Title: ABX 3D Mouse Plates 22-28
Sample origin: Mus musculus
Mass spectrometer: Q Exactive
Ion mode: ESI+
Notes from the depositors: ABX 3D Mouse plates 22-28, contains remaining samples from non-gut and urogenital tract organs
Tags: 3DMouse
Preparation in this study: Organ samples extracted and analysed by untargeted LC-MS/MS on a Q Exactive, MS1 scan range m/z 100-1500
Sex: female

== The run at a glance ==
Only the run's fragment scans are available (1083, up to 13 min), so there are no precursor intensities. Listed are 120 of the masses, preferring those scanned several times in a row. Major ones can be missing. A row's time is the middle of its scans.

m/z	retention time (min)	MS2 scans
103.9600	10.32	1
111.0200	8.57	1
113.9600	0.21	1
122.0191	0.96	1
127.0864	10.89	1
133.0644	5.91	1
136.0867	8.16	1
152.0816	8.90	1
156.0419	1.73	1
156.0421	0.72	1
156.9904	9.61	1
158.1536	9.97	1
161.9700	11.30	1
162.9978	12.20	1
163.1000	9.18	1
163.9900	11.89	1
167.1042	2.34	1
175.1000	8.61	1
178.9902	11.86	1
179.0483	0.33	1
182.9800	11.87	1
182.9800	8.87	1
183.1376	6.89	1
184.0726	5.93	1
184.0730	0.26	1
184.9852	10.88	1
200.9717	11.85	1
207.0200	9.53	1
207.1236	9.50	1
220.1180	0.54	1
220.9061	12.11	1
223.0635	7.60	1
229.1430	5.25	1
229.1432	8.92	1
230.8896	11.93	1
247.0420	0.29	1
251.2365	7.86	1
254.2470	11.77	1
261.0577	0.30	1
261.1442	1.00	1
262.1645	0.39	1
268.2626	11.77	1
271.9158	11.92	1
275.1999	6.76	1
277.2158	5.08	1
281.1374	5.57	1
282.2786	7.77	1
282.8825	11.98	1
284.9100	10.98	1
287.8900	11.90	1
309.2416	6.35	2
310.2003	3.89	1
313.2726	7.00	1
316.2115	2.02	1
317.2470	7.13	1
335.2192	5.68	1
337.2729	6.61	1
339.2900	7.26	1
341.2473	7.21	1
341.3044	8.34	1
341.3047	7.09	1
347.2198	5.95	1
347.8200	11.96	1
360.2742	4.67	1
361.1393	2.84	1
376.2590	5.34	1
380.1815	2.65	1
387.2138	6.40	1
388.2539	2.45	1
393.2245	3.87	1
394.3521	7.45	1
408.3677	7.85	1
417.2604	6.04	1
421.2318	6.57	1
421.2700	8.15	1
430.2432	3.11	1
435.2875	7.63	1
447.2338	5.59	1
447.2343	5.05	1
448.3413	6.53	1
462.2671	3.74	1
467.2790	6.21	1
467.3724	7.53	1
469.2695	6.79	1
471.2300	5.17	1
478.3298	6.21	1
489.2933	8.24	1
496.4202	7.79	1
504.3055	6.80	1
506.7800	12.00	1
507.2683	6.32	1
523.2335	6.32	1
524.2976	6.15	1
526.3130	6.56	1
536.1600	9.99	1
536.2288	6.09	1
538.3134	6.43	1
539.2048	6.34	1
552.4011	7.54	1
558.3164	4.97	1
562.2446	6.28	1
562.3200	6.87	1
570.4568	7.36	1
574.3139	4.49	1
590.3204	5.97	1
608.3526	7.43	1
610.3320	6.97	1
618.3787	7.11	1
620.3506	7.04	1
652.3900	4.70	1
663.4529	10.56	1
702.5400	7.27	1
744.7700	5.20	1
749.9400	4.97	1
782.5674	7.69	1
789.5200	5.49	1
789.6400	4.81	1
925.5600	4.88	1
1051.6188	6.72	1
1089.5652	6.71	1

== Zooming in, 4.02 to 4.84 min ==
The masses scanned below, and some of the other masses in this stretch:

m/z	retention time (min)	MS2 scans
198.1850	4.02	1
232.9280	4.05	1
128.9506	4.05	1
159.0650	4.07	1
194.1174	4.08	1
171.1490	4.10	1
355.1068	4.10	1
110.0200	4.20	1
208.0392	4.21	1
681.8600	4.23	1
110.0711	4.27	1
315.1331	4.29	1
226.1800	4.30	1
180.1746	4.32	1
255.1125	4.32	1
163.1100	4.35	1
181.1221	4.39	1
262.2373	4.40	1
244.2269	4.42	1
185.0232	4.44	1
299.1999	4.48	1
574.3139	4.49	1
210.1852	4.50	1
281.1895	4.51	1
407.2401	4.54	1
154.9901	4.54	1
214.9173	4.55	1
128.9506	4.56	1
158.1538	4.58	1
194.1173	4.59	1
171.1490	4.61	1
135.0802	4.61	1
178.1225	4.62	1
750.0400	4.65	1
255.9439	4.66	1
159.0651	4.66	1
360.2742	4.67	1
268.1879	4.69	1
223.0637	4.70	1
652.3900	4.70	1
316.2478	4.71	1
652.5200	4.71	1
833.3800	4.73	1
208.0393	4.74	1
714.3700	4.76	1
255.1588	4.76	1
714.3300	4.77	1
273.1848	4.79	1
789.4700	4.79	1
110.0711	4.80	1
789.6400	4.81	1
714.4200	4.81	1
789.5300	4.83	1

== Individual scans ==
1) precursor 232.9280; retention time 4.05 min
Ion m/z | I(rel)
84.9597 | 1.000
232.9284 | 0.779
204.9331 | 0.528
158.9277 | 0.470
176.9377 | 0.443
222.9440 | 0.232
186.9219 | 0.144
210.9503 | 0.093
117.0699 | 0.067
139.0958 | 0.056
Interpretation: Reads as inorganic or metal-containing ion. (p = 0.80)

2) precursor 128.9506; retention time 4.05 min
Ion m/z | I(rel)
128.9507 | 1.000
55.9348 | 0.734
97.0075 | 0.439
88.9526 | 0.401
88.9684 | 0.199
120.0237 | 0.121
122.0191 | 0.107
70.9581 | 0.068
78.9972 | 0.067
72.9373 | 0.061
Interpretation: Reads as inorganic or metal-containing ion. (p = 0.80)

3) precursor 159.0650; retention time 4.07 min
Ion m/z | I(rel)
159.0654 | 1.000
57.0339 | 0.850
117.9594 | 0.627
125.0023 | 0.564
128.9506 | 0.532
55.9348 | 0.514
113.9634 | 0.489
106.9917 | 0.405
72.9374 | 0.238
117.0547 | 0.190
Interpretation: Ion formula probably C7H11O4+.

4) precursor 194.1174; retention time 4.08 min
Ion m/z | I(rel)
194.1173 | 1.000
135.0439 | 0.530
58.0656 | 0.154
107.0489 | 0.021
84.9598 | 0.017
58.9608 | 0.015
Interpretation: Tentatively (4-carboxyphenyl)methyl-trimethylazanium, C[N+](C)(C)Cc1ccc(C(=O)O)cc1 (C11H16NO2, [M]+). (p = 0.58).
Possible structures for C11H16NO2 [M]+ (probability): (4-carboxyphenyl)methyl-trimethylazanium, C[N+](C)(C)Cc1ccc(C(=O)O)cc1 (0.58) | (3-carboxyphenyl)methyl-trimethylazanium, C[N+](C)(C)Cc1cccc(C(=O)O)c1 (0.06) | not listed (0.36)
Peaks: 58.0656 = C3H8N+ (loss of C8H8O2) | 135.0439 = C8H7O2+ (loss of C3H9N) | 194.1173 = precursor

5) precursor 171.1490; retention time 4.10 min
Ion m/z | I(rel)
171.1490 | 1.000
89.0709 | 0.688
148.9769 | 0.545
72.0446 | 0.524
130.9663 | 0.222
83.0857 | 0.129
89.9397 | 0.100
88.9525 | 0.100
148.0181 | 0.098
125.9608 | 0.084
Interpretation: Tentatively 3-Cyclohexyl-1,1-dimethylurea, CN(C)C(=O)NC1CCCCC1 (C9H18N2O, [M+H]+). (p = 0.60).
Possible structures for C9H18N2O [M+H]+ (probability): 3-Cyclohexyl-1,1-dimethylurea, CN(C)C(=O)NC1CCCCC1 (0.60) | not listed (0.40)
Peaks: 72.0446 = C3H6NO+ (loss of C6H13N) | 83.0857 = C6H11+ (loss of C3H8N2O) | 89.0709 = C3H9N2O+ (loss of C6H10) | 171.1490 = precursor

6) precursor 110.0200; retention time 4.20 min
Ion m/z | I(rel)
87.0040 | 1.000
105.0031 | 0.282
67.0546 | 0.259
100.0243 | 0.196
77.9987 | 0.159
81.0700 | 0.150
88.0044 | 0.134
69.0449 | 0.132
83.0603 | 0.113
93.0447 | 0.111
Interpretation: Reads as inorganic or metal-containing ion. (p = 0.91)

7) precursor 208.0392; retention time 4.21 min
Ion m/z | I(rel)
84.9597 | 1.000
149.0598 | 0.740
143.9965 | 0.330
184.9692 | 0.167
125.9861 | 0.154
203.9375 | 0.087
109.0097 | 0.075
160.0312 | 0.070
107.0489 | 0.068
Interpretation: Reads as inorganic or metal-containing ion. (p = 0.80)

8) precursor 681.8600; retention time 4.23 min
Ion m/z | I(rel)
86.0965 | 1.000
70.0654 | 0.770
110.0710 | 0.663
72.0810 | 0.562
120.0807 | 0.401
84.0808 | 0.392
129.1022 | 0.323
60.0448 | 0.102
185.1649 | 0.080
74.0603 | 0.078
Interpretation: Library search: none. No confident formula. Small ions: 129.1022 C6H13N2O+, 120.0807 C8H10N+, 110.0710 C5H8N3+, 86.0965 C5H12N+, 84.0808 C5H10N+, 74.0603 C3H8NO+, 72.0810 C4H10N+, 70.0654 C4H8N+, 60.0448 C2H6NO+. Often a marker: 120.0807 (phenylalanine immonium), 110.0710 (histidine immonium), 86.0965 (leucine or isoleucine immonium); isomers are possible.

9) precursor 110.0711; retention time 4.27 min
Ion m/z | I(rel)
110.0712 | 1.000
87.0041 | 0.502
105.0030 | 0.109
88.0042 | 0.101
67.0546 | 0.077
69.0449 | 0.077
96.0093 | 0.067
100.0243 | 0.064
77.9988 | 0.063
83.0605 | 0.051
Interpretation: Likely formula C5H7N3 ([M+H]+, ion C5H8N3+).

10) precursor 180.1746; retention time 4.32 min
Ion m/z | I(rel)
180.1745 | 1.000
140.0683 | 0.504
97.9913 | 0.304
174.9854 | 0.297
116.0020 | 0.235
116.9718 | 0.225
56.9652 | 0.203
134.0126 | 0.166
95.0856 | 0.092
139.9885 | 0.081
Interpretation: Ion formula probably C12H22N+. May be an in-source fragment. Some main peaks are unassigned, so the spectrum may be mixed.

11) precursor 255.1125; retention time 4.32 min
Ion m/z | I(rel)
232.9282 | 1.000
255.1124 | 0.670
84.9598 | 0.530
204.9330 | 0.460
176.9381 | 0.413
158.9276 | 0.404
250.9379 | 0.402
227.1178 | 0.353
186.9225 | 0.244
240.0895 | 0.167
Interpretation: Composition C15H15N2O2+; not identified further. This scan alone may not settle the call. Some main peaks are unassigned, so the spectrum may be mixed.

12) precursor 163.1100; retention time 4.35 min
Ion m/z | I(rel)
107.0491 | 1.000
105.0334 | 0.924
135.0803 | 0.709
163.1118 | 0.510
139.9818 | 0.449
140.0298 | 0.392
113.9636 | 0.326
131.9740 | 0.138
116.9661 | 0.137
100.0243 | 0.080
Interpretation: Likely formula C11H14O ([M+H]+, ion C11H15O+). (p = 0.85).
Peaks: 105.0334 = C7H5O+ (loss of C4H10) | 107.0491 = C7H7O+ (loss of C4H8) | 135.0803 = C9H11O+ (loss of C2H4) | 163.1118 = precursor

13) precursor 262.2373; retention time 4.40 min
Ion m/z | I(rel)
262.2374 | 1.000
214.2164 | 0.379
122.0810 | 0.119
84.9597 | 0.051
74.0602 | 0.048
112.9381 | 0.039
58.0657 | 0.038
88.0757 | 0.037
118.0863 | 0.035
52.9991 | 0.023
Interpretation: Tentatively N,N-bis(2-hydroxyethyl)decan-1-amine oxide, CCCCCCCCCC[N+]([O-])(CCO)CCO or a related isomer (C14H31NO3, [M+H]+). (p = 0.62).
Peaks: 58.0657 = C3H8N+ | 74.0602 = C3H8NO+ (loss of C11H24O2) | 88.0757 = C4H10NO+ (loss of C10H22O2) | 118.0863 = C5H12NO2+ (loss of C9H20O) | 122.0810 = C4H12NO3+ (loss of C10H20) | 214.2164 = C13H28NO+ (loss of CH4O2) | 262.2374 = precursor

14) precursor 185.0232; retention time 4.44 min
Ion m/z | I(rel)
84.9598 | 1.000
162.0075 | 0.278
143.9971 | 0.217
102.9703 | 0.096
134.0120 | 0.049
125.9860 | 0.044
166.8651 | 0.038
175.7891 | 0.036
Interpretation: Reads as calcium adduct ion (CaC5H9N2O3+). (p = 0.93)

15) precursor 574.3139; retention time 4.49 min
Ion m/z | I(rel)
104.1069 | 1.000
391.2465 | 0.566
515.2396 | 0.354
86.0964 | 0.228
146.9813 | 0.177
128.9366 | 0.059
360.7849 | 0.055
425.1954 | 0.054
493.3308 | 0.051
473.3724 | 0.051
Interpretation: Tentatively the lipid LPC 18:2;O2 (C26H50NO9P, [M+Na]+). (p = 0.78).
Peaks: 86.0964 = C5H12N+ | 104.1069 = C5H14NO+ | 146.9813 = C2H5NaO4P+ | 515.2396 = C23H41NaO9P+ (loss of C3H9N)

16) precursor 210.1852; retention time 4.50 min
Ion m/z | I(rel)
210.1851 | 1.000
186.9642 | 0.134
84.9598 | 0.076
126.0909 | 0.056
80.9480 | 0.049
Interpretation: Composition C13H24NO+; not identified further. This scan alone may not settle the call.

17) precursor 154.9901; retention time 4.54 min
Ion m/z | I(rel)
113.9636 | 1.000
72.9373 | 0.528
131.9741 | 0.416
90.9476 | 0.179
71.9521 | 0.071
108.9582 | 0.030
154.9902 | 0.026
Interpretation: Reads as inorganic or metal-containing ion. (p = 0.80)

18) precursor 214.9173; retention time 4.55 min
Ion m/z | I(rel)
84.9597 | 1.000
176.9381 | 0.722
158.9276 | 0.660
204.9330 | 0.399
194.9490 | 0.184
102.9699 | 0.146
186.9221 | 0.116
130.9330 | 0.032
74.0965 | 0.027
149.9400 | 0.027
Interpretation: Reads as inorganic or metal-containing ion. (p = 0.80)

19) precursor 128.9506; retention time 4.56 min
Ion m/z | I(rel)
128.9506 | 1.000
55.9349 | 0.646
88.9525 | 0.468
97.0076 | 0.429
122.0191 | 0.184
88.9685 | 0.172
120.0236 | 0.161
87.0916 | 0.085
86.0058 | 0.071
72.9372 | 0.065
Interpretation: Reads as inorganic or metal-containing ion. (p = 0.80)

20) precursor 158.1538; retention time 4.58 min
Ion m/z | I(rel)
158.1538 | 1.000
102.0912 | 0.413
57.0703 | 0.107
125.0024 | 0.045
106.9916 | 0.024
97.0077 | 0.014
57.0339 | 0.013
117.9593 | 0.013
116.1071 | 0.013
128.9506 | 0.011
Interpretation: Likely formula C9H19NO ([M+H]+, ion C9H20NO+). (p = 0.96).
Peaks: 57.0703 = C4H9+ (loss of C5H11NO) | 102.0912 = C5H12NO+ (loss of C4H8) | 158.1538 = precursor

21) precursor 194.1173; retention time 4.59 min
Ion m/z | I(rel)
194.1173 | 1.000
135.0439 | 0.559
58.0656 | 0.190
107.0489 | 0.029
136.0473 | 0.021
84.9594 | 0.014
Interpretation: Tentatively (4-carboxyphenyl)methyl-trimethylazanium, C[N+](C)(C)Cc1ccc(C(=O)O)cc1 (C11H16NO2, [M]+). (p = 0.58).
Possible structures for C11H16NO2 [M]+ (probability): (4-carboxyphenyl)methyl-trimethylazanium, C[N+](C)(C)Cc1ccc(C(=O)O)cc1 (0.58) | (3-carboxyphenyl)methyl-trimethylazanium, C[N+](C)(C)Cc1cccc(C(=O)O)c1 (0.06) | not listed (0.36)
Peaks: 58.0656 = C3H8N+ (loss of C8H8O2) | 107.0489 = C7H7O+ (loss of C4H9NO) | 135.0439 = C8H7O2+ (loss of C3H9N) | 194.1173 = precursor

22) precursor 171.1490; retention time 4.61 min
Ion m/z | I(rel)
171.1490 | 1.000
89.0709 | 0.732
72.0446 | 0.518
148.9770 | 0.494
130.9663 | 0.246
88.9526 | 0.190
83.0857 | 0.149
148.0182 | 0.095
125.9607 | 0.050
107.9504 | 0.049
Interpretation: Tentatively 3-Cyclohexyl-1,1-dimethylurea, CN(C)C(=O)NC1CCCCC1 (C9H18N2O, [M+H]+). (p = 0.59).
Possible structures for C9H18N2O [M+H]+ (probability): 3-Cyclohexyl-1,1-dimethylurea, CN(C)C(=O)NC1CCCCC1 (0.59) | not listed (0.41)
Peaks: 72.0446 = C3H6NO+ (loss of C6H13N) | 83.0857 = C6H11+ (loss of C3H8N2O) | 89.0709 = C3H9N2O+ (loss of C6H10) | 171.1490 = precursor

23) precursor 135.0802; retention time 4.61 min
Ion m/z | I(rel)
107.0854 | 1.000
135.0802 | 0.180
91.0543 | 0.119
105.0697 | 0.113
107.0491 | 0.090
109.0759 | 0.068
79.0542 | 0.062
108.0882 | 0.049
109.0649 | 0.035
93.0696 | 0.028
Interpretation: Composition C9H11O+; not identified further. (p = 1.00). Class: Benzene and substituted derivatives.
Peaks: 79.0542 = C6H7+ (loss of C3H4O) | 91.0543 = C7H7+ (loss of C2H4O) | 105.0697 = C8H9+ (loss of CH2O) | 107.0491 = C7H7O+ (loss of C2H4) | 107.0854 = C8H11+ (loss of CO) | 135.0802 = precursor

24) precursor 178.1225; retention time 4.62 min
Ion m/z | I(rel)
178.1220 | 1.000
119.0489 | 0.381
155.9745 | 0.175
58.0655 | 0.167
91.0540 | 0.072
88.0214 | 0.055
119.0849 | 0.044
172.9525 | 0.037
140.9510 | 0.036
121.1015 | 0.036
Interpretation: Composition C11H16NO+; not identified further. (p = 1.00).
Possible structures for C11H16NO [M]+ (probability): trimethyl(phenacyl)azanium, C[N+](C)(C)CC(=O)c1ccccc1 (0.23) | (3-formylphenyl)methyl-trimethylazanium, C[N+](C)(C)Cc1cccc(C=O)c1 (0.18) | (2-formylphenyl)methyl-trimethylazanium, C[N+](C)(C)Cc1ccccc1C=O (0.17) | (4-formylphenyl)methyl-trimethylazanium, C[N+](C)(C)Cc1ccc(C=O)cc1 (0.04) | not listed (0.38)
Peaks: 58.0655 = C3H8N+ (loss of C8H8O) | 91.0540 = C7H7+ (loss of C4H9NO) | 119.0489 = C8H7O+ (loss of C3H9N) | 119.0849 = C9H11+ (loss of C2H5NO) | 121.1015 = C9H13+ (loss of C2H3NO) | 178.1220 = precursor

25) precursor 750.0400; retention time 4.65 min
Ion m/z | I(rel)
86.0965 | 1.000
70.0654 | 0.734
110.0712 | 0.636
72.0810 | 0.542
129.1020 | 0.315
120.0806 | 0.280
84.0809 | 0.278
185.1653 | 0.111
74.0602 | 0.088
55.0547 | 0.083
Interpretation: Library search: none. No confident formula. Small ions: 129.1020 C6H13N2O+, 120.0806 C8H10N+, 110.0712 C5H8N3+, 86.0965 C5H12N+, 84.0809 C5H10N+, 74.0602 C3H8NO+, 72.0810 C4H10N+, 70.0654 C4H8N+, 55.0547 C4H7+. Often a marker: 120.0806 (phenylalanine immonium), 110.0712 (histidine immonium), 86.0965 (leucine or isoleucine immonium); isomers are possible.

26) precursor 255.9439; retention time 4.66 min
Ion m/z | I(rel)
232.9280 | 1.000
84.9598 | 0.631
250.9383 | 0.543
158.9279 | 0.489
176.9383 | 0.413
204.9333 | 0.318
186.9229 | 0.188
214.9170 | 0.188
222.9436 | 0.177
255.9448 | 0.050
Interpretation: Reads as inorganic or metal-containing ion. (p = 0.80)

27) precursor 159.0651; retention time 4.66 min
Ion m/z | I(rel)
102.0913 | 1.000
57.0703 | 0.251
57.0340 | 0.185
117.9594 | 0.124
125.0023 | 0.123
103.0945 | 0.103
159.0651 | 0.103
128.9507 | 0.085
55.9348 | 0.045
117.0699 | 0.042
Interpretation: Ion formula probably C7H11O4+. This scan alone may not settle the call.

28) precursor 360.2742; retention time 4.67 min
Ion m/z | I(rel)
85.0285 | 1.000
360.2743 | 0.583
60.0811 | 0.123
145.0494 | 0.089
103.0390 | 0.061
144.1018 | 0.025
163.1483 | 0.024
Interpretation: Lipid: CAR 12:0;O (C19H37NO5, [M+H]+). Only the carbons, unsaturation and extra oxygens of the chain are known.
Peaks: 60.0811 = C3H10N+ | 85.0285 = C4H5O2+ | 103.0390 = C4H7O3+ | 145.0494 = C6H9O4+ | 360.2743 = precursor

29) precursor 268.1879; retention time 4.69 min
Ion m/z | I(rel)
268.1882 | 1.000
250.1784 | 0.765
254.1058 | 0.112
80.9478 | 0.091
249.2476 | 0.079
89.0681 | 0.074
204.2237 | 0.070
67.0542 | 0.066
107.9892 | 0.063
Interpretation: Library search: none. No confident formula. Precursor loses H2O to 250.1784. Small ions: 67.0542 C5H7+.

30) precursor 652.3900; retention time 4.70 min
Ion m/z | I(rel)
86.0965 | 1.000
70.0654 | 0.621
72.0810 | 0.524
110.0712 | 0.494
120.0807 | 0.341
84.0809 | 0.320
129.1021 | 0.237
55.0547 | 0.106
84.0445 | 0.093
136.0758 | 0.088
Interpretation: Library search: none. Tentative formulas, best first: C32H54N5O9+, score 0.12. Small ions: 136.0758 C8H10NO+, 129.1021 C6H13N2O+, 120.0807 C8H10N+, 110.0712 C5H8N3+, 86.0965 C5H12N+, 84.0809 C5H10N+, 84.0445 C4H6NO+, 72.0810 C4H10N+, 70.0654 C4H8N+, 55.0547 C4H7+. Often a marker: 120.0807 (phenylalanine immonium), 110.0712 (histidine immonium), 86.0965 (leucine or isoleucine immonium); isomers are possible.

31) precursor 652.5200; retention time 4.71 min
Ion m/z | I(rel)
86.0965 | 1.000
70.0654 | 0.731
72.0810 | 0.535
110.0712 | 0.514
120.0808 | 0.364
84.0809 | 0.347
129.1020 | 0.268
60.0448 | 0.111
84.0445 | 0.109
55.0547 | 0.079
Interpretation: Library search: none. No confident formula. Small ions: 129.1020 C6H13N2O+, 120.0808 C8H10N+, 110.0712 C5H8N3+, 86.0965 C5H12N+, 84.0809 C5H10N+, 84.0445 C4H6NO+, 72.0810 C4H10N+, 70.0654 C4H8N+, 60.0448 C2H6NO+, 55.0547 C4H7+. Often a marker: 120.0808 (phenylalanine immonium), 110.0712 (histidine immonium), 86.0965 (leucine or isoleucine immonium); isomers are possible.

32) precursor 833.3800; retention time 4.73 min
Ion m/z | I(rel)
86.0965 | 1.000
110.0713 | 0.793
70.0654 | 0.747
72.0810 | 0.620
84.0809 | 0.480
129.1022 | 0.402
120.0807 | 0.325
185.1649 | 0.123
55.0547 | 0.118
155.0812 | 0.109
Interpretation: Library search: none. No confident formula. Small ions: 155.0812 C7H11N2O2+, 129.1022 C6H13N2O+, 120.0807 C8H10N+, 110.0713 C5H8N3+, 86.0965 C5H12N+, 84.0809 C5H10N+, 72.0810 C4H10N+, 70.0654 C4H8N+, 55.0547 C4H7+. Often a marker: 120.0807 (phenylalanine immonium), 110.0713 (histidine immonium), 86.0965 (leucine or isoleucine immonium); isomers are possible.

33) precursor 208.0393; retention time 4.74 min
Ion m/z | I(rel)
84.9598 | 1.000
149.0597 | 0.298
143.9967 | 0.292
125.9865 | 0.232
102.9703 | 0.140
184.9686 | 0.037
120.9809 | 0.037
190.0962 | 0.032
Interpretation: Reads as inorganic or metal-containing ion. (p = 0.80)

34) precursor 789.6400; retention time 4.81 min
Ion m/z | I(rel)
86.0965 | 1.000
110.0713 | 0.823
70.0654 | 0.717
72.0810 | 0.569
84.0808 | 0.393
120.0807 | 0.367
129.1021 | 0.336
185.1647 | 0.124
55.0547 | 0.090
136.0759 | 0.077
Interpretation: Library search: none. No confident formula. Small ions: 136.0759 C8H10NO+, 129.1021 C6H13N2O+, 120.0807 C8H10N+, 110.0713 C5H8N3+, 86.0965 C5H12N+, 84.0808 C5H10N+, 72.0810 C4H10N+, 70.0654 C4H8N+, 55.0547 C4H7+. Often a marker: 120.0807 (phenylalanine immonium), 110.0713 (histidine immonium), 86.0965 (leucine or isoleucine immonium); isomers are possible.

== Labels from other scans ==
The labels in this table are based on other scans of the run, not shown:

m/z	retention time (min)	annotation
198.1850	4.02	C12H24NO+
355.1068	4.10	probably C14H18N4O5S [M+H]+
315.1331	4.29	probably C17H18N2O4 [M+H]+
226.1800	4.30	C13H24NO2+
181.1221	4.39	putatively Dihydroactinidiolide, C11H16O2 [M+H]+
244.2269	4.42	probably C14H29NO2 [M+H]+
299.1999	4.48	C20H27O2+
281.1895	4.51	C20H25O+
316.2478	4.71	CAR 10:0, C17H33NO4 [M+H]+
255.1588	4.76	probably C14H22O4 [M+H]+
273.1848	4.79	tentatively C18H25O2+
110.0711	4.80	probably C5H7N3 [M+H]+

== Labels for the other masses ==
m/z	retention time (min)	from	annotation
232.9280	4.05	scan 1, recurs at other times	probably an inorganic or metal-containing ion (perhaps background, or a peak's tail)
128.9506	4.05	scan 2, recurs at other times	probably an inorganic or metal-containing ion (perhaps background, or a peak's tail)
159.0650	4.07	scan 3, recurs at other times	tentatively C7H11O4+ (perhaps background, or a peak's tail)
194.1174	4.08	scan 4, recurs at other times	tentatively (4-carboxyphenyl)methyl-trimethylazanium, C11H16NO2 [M]+, usually a lab contaminant (perhaps background, or a peak's tail)
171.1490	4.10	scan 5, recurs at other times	tentatively 3-Cyclohexyl-1,1-dimethylurea, C9H18N2O [M+H]+ (perhaps background, or a peak's tail)
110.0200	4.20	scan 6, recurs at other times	probably an inorganic or metal-containing ion (perhaps background, or a peak's tail)
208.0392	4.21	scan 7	probably an inorganic or metal-containing ion
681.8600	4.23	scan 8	unknown
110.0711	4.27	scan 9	probably C5H7N3 [M+H]+
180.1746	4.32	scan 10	tentatively C12H22N+ (the spectrum may be mixed)
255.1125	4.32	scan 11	probably C15H15N2O2+ (the spectrum may be mixed)
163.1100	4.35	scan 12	probably C11H14O [M+H]+
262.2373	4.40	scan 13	tentatively N,N-bis(2-hydroxyethyl)decan-1-amine oxide or an isomer, C14H31NO3 [M+H]+, usually a lab contaminant
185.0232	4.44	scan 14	probably a calcium adduct ion
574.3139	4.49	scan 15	tentatively LPC 18:2;O2, C26H50NO9P [M+Na]+
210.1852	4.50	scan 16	probably C13H24NO+
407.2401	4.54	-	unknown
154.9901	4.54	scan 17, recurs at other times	probably an inorganic or metal-containing ion (perhaps background, or a peak's tail)
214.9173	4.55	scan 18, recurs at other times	probably an inorganic or metal-containing ion (perhaps background, or a peak's tail)
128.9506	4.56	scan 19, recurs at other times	probably an inorganic or metal-containing ion (perhaps background, or a peak's tail)
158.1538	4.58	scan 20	probably C9H19NO [M+H]+
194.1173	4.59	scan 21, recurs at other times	tentatively (4-carboxyphenyl)methyl-trimethylazanium, C11H16NO2 [M]+, usually a lab contaminant (perhaps background, or a peak's tail)
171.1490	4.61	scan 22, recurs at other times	tentatively 3-Cyclohexyl-1,1-dimethylurea, C9H18N2O [M+H]+ (perhaps background, or a peak's tail)
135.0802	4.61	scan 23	C9H11O+
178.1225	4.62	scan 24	C11H16NO+
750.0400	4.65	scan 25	unknown
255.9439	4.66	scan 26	probably an inorganic or metal-containing ion
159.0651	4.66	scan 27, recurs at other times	tentatively C7H11O4+ (perhaps background, or a peak's tail)
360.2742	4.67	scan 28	CAR 12:0;O, C19H37NO5 [M+H]+
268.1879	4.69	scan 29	unknown
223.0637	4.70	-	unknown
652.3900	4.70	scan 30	unknown
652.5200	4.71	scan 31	unknown
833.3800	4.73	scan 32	unknown
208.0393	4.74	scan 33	probably an inorganic or metal-containing ion
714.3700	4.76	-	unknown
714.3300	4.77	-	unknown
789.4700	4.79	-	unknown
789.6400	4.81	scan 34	unknown
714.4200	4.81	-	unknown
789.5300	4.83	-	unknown